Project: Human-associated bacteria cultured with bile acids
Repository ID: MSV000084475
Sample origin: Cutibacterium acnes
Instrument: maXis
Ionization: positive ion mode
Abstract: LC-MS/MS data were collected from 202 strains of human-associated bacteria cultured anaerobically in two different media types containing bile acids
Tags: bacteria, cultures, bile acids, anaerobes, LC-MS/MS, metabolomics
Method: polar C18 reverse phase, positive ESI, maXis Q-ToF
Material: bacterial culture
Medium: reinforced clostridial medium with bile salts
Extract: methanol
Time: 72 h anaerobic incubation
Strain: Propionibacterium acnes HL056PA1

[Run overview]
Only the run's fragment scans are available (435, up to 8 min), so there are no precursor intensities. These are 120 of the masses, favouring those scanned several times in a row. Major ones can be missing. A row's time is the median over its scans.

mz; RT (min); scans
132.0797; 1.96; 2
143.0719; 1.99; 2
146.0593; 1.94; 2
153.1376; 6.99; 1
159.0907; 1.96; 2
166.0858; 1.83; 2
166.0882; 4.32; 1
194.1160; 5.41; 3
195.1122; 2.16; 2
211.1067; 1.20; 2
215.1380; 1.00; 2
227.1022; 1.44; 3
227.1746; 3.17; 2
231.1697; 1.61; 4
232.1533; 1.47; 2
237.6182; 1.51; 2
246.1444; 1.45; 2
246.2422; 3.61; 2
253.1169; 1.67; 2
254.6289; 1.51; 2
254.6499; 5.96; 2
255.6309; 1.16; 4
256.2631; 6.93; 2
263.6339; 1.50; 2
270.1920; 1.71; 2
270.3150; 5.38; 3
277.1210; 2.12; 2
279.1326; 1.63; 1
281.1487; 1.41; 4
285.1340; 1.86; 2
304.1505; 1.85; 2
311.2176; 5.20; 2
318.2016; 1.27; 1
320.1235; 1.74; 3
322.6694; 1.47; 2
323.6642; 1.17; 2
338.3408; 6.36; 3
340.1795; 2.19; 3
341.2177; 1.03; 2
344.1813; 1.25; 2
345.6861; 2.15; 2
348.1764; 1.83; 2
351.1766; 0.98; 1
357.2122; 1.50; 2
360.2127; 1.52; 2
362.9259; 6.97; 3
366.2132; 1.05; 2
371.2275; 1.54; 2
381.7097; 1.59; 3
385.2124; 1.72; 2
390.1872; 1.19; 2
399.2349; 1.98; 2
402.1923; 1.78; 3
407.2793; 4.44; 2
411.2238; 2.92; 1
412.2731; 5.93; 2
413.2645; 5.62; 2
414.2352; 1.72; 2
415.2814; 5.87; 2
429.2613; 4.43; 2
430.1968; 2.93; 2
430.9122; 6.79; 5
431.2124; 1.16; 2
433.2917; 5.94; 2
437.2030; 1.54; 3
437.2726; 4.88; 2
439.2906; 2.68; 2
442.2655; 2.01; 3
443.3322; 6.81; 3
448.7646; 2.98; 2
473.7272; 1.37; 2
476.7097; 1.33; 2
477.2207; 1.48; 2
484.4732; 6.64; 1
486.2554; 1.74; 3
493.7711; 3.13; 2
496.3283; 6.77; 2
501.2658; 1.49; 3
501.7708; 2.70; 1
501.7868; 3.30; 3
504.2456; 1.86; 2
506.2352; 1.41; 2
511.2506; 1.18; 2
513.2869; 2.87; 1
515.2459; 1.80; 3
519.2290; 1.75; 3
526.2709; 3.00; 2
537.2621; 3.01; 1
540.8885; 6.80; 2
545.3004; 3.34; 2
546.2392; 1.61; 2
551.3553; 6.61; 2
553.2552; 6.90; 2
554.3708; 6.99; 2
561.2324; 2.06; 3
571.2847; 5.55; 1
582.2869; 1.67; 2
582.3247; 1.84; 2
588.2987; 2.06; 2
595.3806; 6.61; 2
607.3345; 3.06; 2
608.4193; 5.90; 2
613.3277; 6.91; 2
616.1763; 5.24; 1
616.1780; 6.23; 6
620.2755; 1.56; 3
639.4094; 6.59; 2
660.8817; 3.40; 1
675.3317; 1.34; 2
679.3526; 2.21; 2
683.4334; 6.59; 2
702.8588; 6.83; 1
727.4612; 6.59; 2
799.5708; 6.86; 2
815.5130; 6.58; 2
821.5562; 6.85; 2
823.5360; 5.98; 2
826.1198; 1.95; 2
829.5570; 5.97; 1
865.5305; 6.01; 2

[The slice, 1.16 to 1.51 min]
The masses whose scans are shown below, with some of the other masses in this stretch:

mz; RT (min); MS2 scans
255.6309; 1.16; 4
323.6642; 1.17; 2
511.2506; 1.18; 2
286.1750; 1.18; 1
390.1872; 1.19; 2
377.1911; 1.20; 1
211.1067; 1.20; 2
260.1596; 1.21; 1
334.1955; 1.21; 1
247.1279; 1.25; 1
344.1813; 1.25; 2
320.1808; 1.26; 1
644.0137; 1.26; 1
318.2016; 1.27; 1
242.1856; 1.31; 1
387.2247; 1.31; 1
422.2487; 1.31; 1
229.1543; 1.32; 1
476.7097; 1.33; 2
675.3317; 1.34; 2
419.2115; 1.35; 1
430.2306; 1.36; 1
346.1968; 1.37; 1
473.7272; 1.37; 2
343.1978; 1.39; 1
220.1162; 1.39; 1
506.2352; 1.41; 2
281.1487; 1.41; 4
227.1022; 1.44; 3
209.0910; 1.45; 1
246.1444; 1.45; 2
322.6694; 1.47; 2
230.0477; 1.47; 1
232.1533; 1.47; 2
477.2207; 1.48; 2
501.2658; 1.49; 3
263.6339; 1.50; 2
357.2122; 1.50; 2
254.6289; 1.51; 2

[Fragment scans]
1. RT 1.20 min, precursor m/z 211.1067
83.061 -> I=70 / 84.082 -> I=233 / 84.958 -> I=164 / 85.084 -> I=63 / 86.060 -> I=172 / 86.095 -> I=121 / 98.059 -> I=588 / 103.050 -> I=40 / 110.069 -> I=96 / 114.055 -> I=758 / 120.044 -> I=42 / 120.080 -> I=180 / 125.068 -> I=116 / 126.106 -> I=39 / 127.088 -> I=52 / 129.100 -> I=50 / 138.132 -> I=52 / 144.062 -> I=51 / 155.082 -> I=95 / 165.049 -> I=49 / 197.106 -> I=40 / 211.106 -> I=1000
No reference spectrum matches. No formula scored well. Fragments with one fitting formula: 114.055 C5H8NO2+, 103.050 C3H7N2O2+, 86.060 C4H8NO+, 83.061 C4H7N2+.

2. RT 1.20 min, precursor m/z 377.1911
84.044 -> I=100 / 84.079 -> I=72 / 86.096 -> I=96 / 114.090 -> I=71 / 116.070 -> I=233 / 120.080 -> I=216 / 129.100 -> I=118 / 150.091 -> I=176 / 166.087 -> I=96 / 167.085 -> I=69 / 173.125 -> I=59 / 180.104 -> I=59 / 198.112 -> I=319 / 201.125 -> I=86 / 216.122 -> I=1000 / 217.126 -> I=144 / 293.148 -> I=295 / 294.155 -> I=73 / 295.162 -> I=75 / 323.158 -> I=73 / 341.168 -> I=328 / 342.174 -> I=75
Ion C16H29N2O8+, likely [M+H]+ of C16H28N2O8; structure open.

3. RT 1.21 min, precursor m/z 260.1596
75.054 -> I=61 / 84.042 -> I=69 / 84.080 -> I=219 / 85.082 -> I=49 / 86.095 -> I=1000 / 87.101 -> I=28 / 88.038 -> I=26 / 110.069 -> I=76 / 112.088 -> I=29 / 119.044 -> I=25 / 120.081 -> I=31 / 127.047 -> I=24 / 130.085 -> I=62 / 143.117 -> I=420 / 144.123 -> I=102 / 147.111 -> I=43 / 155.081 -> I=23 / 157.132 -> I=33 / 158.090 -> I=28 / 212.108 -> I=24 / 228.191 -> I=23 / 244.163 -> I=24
The ion is C11H22N3O4+. This scan alone may not settle the call.

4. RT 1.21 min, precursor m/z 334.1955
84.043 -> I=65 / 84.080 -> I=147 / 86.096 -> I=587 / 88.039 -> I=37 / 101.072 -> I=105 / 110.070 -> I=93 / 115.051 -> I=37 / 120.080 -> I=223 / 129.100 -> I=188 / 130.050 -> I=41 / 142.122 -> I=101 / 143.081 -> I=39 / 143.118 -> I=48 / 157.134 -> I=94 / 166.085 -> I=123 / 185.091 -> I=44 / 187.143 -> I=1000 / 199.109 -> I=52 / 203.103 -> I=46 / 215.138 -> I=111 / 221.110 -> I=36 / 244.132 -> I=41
Ion C14H28N3O6+, likely [M+H]+ of C14H27N3O6; structure open.

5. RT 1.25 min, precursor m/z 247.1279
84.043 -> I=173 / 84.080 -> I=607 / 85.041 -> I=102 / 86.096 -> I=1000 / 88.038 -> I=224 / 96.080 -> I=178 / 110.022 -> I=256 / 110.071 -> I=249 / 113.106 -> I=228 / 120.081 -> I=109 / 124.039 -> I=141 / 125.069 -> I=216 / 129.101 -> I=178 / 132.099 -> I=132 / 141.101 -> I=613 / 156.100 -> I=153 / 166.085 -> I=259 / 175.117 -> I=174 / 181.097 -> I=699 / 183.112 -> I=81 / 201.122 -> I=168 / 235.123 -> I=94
[M+H]+ of C10H18N2O5; probably aspartylleucine, CC(C)CC(NC(=O)C(N)CC(=O)O)C(=O)O or a near isomer. Class: Carboxylic acids and derivatives.
Peak formulas, by exact mass: 201.122 C9H17N2O3+; 183.112 C9H15N2O2+; 181.097 C9H13N2O2+; 166.085 C9H12NO2+; 141.101 C7H13N2O+; 124.039 C6H6NO2+; 96.080 C6H10N+; 86.096 C5H12N+; 84.080 C5H10N+; 84.043 C4H6NO+
Chance of each structure for C10H18N2O5 [M+H]+: aspartylleucine, CC(C)CC(NC(=O)C(N)CC(=O)O)C(=O)O: 36%; Asp-Ile, CCC(C)C(NC(=O)C(N)CC(=O)O)C(=O)O: 4%; other: 60%

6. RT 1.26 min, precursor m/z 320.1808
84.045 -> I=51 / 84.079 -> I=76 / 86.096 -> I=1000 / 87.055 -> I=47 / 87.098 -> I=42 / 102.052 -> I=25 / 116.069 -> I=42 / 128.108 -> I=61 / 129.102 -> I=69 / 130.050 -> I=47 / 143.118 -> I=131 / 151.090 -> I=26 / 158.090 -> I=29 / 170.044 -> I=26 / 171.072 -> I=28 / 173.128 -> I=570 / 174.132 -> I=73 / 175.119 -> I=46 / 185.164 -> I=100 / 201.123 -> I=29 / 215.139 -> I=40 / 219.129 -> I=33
Ion C13H26N3O6+, likely [M+H]+ of C13H25N3O6; structure open.
Peak formulas, by exact mass: 185.164 C10H21N2O+; 173.128 C8H17N2O2+; 143.118 C7H15N2O+; 130.050 C5H8NO3+; 129.102 C6H13N2O+; 128.108 C7H14NO+; 87.055 C3H7N2O+; 86.096 C5H12N+; 84.045 C4H6NO+

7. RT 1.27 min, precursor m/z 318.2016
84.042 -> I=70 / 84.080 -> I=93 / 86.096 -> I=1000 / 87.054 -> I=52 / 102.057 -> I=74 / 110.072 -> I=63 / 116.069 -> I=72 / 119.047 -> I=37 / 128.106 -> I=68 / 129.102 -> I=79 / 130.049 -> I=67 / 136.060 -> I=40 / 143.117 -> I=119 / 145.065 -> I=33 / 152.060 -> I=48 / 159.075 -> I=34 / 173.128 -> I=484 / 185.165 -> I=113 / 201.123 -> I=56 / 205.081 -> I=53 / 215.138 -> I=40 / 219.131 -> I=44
Ion C14H28N3O5+, likely [M+H]+ of C14H27N3O5; structure open.
Peak formulas, by exact mass: 205.081 C7H13N2O5+; 201.123 C9H17N2O3+; 185.165 C10H21N2O+; 173.128 C8H17N2O2+; 130.049 C5H8NO3+; 129.102 C6H13N2O+; 128.106 C7H14NO+; 87.054 C3H7N2O+; 86.096 C5H12N+; 84.080 C5H10N+
Chance of each structure for C14H27N3O5 [M+H]+: Val-Leu-Ser, CC(C)CC(NC(=O)C(N)C(C)C)C(=O)NC(CO)C(=O)O: 7%; Leu-Ser-Val, CC(C)CC(N)C(=O)NC(CO)C(=O)NC(C(=O)O)C(C)C: 4%; Ser-Leu-Val, CC(C)CC(NC(=O)C(N)CO)C(=O)NC(C(=O)O)C(C)C: 4%; Val-Ile-Ser, CCC(C)C(NC(=O)C(N)C(C)C)C(=O)NC(CO)C(=O)O: 3%; other: 82%

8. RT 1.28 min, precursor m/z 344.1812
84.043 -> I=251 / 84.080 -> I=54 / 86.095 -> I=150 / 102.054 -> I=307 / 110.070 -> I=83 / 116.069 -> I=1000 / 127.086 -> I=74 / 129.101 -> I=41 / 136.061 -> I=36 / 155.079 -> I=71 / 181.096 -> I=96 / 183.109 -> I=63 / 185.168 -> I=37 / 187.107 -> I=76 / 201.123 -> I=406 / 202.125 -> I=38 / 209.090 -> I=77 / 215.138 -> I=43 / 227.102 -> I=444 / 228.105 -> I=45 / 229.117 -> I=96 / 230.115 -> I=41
The ion is C15H26N3O6+. This scan alone may not settle the call.

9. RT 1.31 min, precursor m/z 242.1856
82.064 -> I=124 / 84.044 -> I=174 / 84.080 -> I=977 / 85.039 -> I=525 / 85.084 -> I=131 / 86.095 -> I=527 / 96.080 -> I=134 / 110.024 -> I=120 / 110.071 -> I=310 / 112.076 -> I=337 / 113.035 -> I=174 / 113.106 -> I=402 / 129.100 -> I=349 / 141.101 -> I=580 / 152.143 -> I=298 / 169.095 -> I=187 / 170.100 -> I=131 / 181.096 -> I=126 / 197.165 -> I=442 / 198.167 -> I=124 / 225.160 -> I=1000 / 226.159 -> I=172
The ion is C12H24N3O2+. This scan alone may not settle the call.

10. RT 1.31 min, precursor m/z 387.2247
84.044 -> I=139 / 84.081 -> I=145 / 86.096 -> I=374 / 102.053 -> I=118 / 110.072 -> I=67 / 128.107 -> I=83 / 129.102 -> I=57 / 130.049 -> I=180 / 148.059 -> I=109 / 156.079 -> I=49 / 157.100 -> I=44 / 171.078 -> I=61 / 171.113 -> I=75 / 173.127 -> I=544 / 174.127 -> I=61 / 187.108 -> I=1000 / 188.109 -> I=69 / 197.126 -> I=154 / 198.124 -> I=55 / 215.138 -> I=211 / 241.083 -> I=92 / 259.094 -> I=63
Ion formula probably C17H31N4O6+.
Peak formulas, by exact mass: 259.094 C10H15N2O6+; 215.138 C10H19N2O3+; 198.124 C9H16N3O2+; 187.108 C8H15N2O3+; 173.127 C8H17N2O2+; 171.113 C8H15N2O2+; 130.049 C5H8NO3+; 129.102 C6H13N2O+; 128.107 C7H14NO+; 110.072 C5H8N3+; 86.096 C5H12N+; 84.081 C5H10N+; 84.044 C4H6NO+

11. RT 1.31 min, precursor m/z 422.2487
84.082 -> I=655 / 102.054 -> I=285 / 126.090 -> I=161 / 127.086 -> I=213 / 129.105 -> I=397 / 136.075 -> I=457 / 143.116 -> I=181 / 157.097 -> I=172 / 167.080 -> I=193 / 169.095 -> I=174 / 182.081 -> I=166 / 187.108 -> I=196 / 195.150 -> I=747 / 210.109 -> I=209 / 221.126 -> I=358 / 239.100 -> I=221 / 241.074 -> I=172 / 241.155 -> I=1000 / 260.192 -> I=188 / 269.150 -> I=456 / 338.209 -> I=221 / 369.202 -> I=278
Ion C18H36N3O8+, likely [M+H]+ of C18H35N3O8; structure open. This scan alone may not settle the call.
Peak formulas, by exact mass: 369.202 C18H29N2O6+; 338.209 C17H28N3O4+; 241.155 C12H21N2O3+; 195.150 C11H19N2O+; 187.108 C8H15N2O3+; 182.081 C9H12NO3+; 157.097 C7H13N2O2+; 136.075 C8H10NO+; 84.082 C5H10N+

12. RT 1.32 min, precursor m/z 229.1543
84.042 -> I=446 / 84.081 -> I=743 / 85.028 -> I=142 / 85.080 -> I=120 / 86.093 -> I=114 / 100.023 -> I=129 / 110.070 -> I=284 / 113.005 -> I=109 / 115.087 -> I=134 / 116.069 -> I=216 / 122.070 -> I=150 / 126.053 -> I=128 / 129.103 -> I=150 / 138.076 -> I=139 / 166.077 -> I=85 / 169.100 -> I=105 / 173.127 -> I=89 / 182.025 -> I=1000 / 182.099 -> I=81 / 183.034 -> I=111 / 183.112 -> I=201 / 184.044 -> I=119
Ion formula probably C11H21N2O3+. Much of the strong signal is not assigned to this ion.

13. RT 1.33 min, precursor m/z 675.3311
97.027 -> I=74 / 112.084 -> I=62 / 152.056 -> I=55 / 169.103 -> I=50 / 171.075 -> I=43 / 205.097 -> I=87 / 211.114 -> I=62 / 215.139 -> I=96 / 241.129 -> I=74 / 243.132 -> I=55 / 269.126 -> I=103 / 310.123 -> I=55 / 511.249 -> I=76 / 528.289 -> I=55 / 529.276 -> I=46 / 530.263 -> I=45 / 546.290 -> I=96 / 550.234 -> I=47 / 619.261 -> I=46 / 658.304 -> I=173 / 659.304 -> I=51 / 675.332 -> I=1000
Ion C27H47N8O12+, likely [M+H]+ of C27H46N8O12; structure open. This scan alone may not settle the call.
Peak formulas, by exact mass: 675.332 precursor; 658.304 C27H44N7O12+; 550.234 C21H36N5O12+; 530.263 C26H36N5O7+; 269.126 C12H13N8+; 215.139 C10H19N2O3+; 205.097 C11H13N2O2+; 171.075 C5H9N5O2+•; 152.056 C5H6N5O+; 97.027 C3H3N3O+•
Chance of each structure for C27H46N8O12 [M+H]+: CC(C)CC(NC(=O)C(CCC(=O)O)NC(=O)C(N)CCCN=C(N)N)C(=O)NC(CCC(=O)O)C(=O)NC(CCC(=O)O)C(=O)O: 12%; CCC(C)C(NC(=O)C(CCC(=O)O)NC(=O)C(N)CCCNC(=N)N)C(=O)NC(CCC(=O)O)C(=O)NC(CCC(=O)O)C(=O)O (in silico): 3%; other: 85%

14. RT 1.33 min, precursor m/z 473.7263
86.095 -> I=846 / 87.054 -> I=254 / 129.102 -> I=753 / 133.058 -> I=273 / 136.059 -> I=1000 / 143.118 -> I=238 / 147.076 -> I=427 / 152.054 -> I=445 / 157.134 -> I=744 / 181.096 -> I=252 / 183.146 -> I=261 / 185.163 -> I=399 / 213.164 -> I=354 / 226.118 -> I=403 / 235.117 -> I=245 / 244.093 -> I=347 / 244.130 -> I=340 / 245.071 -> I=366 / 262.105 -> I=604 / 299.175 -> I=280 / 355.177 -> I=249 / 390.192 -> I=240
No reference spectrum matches. No formula scored well. Fragments with one fitting formula: 147.076 C5H11N2O3+, 143.118 C7H15N2O+, 87.054 C3H7N2O+.

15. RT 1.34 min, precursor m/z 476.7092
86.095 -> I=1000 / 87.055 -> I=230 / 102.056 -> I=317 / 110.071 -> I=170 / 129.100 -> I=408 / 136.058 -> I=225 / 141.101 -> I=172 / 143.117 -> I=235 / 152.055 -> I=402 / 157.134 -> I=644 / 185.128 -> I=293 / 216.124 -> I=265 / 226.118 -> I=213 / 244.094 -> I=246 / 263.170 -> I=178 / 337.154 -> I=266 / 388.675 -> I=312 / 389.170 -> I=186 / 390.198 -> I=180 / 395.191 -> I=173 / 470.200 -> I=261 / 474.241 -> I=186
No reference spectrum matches. No formula scored well. Fragments with one fitting formula: 157.134 C8H17N2O+, 110.071 C5H8N3+, 87.055 C3H7N2O+.

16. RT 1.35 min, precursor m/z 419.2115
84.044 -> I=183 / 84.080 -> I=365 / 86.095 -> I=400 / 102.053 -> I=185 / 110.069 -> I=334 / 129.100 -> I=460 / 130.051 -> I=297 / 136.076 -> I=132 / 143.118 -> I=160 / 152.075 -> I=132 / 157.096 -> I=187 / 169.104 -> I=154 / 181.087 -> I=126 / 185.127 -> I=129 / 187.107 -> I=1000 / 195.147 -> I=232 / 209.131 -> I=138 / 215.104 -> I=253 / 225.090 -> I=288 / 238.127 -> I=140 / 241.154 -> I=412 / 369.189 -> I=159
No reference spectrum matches. No formula scored well. Fragments with one fitting formula: 143.118 C7H15N2O+, 136.076 C8H10NO+, 84.080 C5H10N+, 84.044 C4H6NO+.

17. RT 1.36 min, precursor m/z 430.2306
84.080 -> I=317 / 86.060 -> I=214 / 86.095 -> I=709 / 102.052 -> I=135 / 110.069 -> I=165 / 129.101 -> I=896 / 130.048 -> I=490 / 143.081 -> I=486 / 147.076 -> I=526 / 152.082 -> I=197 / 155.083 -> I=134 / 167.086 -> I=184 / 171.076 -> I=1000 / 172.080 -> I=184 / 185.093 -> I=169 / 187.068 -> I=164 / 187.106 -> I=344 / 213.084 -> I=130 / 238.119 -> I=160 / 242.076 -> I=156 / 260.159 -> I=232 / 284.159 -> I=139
Ion C18H32N5O7+, likely [M+H]+ of C18H31N5O7; structure open. This scan alone may not settle the call.
Peak formulas, by exact mass: 284.159 C13H22N3O4+; 242.076 C9H12N3O5+; 238.119 C11H16N3O3+; 185.093 C8H13N2O3+; 171.076 C7H11N2O3+; 167.086 C13H11+; 152.082 C7H10N3O+; 147.076 C5H11N2O3+; 143.081 C6H11N2O2+; 86.060 C4H8NO+; 84.080 C5H10N+

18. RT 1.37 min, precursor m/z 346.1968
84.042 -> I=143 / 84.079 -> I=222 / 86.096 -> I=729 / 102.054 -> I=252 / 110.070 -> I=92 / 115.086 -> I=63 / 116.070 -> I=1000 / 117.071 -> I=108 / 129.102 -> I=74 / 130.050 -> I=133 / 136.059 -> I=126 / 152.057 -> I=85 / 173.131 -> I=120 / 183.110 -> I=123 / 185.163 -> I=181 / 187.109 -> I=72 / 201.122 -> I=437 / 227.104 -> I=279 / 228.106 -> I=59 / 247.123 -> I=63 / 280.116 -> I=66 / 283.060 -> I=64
Ion C15H28N3O6+, likely [M+H]+ of C15H27N3O6; structure open. This scan alone may not settle the call.
Peak formulas, by exact mass: 227.104 C10H15N2O4+; 130.050 C5H8NO3+; 129.102 C6H13N2O+; 116.070 C5H10NO2+; 115.086 C5H11N2O+; 102.054 C4H8NO2+; 86.096 C5H12N+

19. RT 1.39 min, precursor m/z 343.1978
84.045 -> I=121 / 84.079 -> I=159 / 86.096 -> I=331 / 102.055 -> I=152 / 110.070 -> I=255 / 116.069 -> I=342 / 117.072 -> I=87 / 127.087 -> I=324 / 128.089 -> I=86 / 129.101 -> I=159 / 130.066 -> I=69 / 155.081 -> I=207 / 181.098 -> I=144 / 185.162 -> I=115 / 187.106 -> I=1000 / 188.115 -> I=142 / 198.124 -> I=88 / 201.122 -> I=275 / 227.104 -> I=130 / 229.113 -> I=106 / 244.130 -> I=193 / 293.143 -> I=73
Ion C15H27N4O5+, likely [M+H]+ of C15H26N4O5; structure open.
Peak formulas, by exact mass: 244.130 C10H18N3O4+; 227.104 C10H15N2O4+; 201.122 C9H17N2O3+; 198.124 C9H16N3O2+; 181.098 C9H13N2O2+; 155.081 C7H11N2O2+; 130.066 C9H8N+; 127.087 C6H11N2O+; 110.070 C5H8N3+; 102.055 C4H8NO2+; 86.096 C5H12N+; 84.045 C4H6NO+

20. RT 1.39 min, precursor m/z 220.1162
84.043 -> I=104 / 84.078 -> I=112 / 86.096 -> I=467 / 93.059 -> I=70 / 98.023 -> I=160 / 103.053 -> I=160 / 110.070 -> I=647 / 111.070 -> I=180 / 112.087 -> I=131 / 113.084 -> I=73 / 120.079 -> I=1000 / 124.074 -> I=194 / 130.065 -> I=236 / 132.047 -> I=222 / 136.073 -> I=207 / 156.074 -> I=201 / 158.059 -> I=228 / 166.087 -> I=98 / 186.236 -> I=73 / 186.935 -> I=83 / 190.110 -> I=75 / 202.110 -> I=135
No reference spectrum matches. No formula scored well. Fragments with one fitting formula: 130.065 C9H8N+, 86.096 C5H12N+.

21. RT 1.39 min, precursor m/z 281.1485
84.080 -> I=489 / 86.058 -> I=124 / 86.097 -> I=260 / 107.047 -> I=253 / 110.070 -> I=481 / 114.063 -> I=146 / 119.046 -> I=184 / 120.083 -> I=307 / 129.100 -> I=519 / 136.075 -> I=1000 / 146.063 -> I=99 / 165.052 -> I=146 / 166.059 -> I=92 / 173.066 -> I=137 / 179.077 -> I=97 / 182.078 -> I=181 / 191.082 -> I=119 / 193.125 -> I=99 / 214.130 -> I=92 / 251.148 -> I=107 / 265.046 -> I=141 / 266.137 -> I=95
The ion is C14H21N2O4+. This scan alone may not settle the call.

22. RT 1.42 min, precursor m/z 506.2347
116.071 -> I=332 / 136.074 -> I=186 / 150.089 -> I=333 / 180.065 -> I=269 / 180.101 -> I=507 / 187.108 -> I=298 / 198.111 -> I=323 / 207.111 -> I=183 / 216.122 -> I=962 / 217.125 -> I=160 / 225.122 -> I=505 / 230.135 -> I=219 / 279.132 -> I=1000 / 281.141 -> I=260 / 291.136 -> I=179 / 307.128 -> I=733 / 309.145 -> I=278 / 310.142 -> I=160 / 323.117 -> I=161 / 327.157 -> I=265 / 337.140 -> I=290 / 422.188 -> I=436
Ion C21H36N3O11+, likely [M+H]+ of C21H35N3O11; structure open.
Peak formulas, by exact mass: 422.188 C17H30N2O10+•; 327.157 C15H23N2O6+; 310.142 C16H22O6+•; 309.145 C15H21N2O5+; 281.141 C18H19NO2+•; 225.122 C11H17N2O3+; 187.108 C8H15N2O3+; 180.101 C10H14NO2+; 180.065 C9H10NO3+; 116.071 C5H10NO2+
Chance of each structure for C21H35N3O11 [M+H]+: CC(C)C(NCC(=O)C(O)C(O)C(O)CO)C(=O)NC(CCC(=O)O)C(=O)N1CCCC1C(=O)O (in silico): 13%; other: 87%

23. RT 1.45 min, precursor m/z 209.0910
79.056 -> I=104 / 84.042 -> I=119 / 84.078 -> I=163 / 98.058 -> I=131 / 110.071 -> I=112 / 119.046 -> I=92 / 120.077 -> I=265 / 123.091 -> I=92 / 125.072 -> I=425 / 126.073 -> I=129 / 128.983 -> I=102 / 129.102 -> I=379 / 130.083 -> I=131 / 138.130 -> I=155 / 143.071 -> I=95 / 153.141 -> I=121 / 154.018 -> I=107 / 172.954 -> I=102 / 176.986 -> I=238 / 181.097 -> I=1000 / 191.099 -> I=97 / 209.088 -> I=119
Ion formula probably C10H13N2O3+. This scan alone may not settle the call.

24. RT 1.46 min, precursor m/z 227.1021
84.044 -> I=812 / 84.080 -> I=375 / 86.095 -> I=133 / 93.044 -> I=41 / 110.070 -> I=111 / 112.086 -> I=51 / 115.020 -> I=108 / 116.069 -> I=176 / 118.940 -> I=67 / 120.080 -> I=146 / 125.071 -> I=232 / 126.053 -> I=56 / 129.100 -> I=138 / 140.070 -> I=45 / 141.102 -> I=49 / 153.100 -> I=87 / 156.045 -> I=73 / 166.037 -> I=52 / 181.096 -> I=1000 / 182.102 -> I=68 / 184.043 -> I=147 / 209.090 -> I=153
The ion is C10H15N2O4+. Class: Carboxylic acids and derivatives. This scan alone may not settle the call.
Peak formulas, by exact mass: 181.096 C9H13N2O2+; 156.045 C10H6NO+; 141.102 C7H13N2O+; 140.070 C7H10NO2+; 125.071 C6H9N2O+; 84.080 C5H10N+; 84.044 C4H6NO+

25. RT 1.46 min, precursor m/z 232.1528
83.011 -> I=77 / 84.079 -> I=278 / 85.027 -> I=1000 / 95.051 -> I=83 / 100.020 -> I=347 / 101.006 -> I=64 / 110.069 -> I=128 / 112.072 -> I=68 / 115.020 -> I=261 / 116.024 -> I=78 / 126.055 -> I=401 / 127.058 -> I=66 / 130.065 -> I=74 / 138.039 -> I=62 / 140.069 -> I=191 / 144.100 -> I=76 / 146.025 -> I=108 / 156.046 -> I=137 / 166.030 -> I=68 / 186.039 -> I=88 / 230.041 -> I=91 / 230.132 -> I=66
The ion is C11H22NO4+. This scan alone may not settle the call.

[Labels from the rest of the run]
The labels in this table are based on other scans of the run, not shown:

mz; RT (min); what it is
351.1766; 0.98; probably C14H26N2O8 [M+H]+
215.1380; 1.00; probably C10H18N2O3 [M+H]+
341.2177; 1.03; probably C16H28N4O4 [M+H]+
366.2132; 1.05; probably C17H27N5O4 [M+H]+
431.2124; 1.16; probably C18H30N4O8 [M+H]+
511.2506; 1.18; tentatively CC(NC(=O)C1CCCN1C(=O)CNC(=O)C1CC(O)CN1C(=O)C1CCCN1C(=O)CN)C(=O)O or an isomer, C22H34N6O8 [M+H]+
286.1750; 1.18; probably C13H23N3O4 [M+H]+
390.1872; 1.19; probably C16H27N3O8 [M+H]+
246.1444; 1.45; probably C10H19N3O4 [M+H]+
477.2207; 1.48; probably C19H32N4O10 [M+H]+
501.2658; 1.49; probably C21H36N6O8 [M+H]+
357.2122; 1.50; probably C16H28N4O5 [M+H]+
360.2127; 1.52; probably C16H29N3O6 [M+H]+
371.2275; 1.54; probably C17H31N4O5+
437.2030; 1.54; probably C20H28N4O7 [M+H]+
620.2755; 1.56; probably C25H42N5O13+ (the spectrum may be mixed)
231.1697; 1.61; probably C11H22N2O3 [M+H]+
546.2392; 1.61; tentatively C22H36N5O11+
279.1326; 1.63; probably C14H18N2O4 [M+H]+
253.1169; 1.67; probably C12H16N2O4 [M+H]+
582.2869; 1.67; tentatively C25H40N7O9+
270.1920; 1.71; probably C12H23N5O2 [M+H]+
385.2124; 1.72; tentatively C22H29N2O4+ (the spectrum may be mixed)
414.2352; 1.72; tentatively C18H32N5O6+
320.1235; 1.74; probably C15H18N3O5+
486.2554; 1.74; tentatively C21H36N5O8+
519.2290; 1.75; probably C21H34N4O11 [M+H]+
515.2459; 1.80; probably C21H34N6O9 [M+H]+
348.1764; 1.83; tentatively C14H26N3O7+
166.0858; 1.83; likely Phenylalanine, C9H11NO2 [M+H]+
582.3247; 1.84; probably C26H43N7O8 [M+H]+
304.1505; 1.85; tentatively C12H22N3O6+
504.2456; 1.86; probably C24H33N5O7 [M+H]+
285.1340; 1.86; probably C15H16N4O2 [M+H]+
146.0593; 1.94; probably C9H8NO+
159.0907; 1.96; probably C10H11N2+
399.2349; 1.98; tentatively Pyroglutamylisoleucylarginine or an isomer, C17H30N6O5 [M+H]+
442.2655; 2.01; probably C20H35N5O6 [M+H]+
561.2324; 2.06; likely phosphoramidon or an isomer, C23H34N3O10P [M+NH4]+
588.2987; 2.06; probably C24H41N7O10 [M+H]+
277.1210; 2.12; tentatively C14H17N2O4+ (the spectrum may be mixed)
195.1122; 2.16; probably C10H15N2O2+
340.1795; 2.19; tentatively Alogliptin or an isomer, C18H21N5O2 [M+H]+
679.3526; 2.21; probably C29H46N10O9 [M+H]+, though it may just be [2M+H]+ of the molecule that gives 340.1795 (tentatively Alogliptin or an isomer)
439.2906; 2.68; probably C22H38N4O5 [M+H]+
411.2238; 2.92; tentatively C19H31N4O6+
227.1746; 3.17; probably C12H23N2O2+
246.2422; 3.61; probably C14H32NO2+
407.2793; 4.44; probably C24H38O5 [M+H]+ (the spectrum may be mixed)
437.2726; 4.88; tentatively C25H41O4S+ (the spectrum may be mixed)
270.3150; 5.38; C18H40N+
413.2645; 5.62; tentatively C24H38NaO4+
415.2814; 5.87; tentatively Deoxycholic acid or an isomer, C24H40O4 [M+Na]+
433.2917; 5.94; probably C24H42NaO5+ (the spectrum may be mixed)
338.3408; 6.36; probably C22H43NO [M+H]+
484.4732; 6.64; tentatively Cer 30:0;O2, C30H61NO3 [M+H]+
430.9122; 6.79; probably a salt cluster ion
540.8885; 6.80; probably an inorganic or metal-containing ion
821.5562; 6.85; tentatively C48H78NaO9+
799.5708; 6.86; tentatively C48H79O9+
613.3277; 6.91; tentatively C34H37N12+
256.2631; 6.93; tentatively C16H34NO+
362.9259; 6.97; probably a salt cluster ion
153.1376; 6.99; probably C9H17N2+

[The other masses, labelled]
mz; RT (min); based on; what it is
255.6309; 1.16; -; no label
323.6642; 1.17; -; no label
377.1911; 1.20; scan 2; probably C16H28N2O8 [M+H]+
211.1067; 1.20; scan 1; no label
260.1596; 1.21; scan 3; probably C11H22N3O4+
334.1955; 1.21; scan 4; probably C14H27N3O6 [M+H]+
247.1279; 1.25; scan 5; likely aspartylleucine or an isomer, C10H18N2O5 [M+H]+
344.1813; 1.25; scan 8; probably C15H26N3O6+
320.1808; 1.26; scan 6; probably C13H25N3O6 [M+H]+
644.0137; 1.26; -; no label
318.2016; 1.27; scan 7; probably C14H27N3O5 [M+H]+
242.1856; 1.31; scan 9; probably C12H24N3O2+
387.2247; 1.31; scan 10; tentatively C17H31N4O6+
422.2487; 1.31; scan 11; probably C18H35N3O8 [M+H]+
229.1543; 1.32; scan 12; tentatively C11H21N2O3+ (the spectrum may be mixed)
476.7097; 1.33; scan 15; no label
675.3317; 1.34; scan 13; probably C27H46N8O12 [M+H]+
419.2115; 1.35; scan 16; no label
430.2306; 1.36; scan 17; probably C18H31N5O7 [M+H]+
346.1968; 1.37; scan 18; probably C15H27N3O6 [M+H]+
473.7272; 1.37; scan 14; no label
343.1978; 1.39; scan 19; probably C15H26N4O5 [M+H]+
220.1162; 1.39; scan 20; no label
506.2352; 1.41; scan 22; probably C21H35N3O11 [M+H]+
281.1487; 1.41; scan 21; probably C14H21N2O4+
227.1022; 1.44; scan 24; probably C10H15N2O4+
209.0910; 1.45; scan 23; tentatively C10H13N2O3+
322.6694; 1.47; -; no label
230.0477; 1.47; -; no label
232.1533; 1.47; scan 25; probably C11H22NO4+
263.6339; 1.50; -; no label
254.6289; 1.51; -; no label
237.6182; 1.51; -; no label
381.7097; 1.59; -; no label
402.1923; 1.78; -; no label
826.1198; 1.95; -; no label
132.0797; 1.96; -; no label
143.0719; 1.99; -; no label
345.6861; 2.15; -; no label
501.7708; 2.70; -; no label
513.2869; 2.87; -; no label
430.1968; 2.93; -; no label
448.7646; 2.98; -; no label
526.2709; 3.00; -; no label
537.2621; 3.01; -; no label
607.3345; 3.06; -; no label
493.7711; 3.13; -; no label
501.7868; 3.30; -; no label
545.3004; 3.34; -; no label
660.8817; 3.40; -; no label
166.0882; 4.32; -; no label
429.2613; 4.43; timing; probably [M+Na]+ of the molecule that gives 407.2793 (C24H38O5)
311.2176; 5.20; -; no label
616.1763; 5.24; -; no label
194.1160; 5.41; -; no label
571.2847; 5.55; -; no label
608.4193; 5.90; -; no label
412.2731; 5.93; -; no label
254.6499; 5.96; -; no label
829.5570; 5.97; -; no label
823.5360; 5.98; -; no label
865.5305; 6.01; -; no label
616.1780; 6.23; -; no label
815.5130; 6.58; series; likely an ethoxylated polymer, in a series 44.026 Da apart in neutral mass
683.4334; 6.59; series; likely an ethoxylated polymer, in a series 44.026 Da apart in neutral mass
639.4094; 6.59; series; likely an ethoxylated polymer, in a series 44.026 Da apart in neutral mass
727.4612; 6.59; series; likely an ethoxylated polymer, in a series 44.026 Da apart in neutral mass
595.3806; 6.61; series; likely an ethoxylated polymer, in a series 44.026 Da apart in neutral mass
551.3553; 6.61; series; likely an ethoxylated polymer, in a series 44.026 Da apart in neutral mass
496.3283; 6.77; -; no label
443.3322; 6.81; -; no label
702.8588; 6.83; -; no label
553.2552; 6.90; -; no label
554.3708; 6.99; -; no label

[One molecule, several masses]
- At 4.44 min, 2 masses probably come from one molecule, C24H38O5: 407.2793 [M+H]+ and 429.2613 [M+Na]+.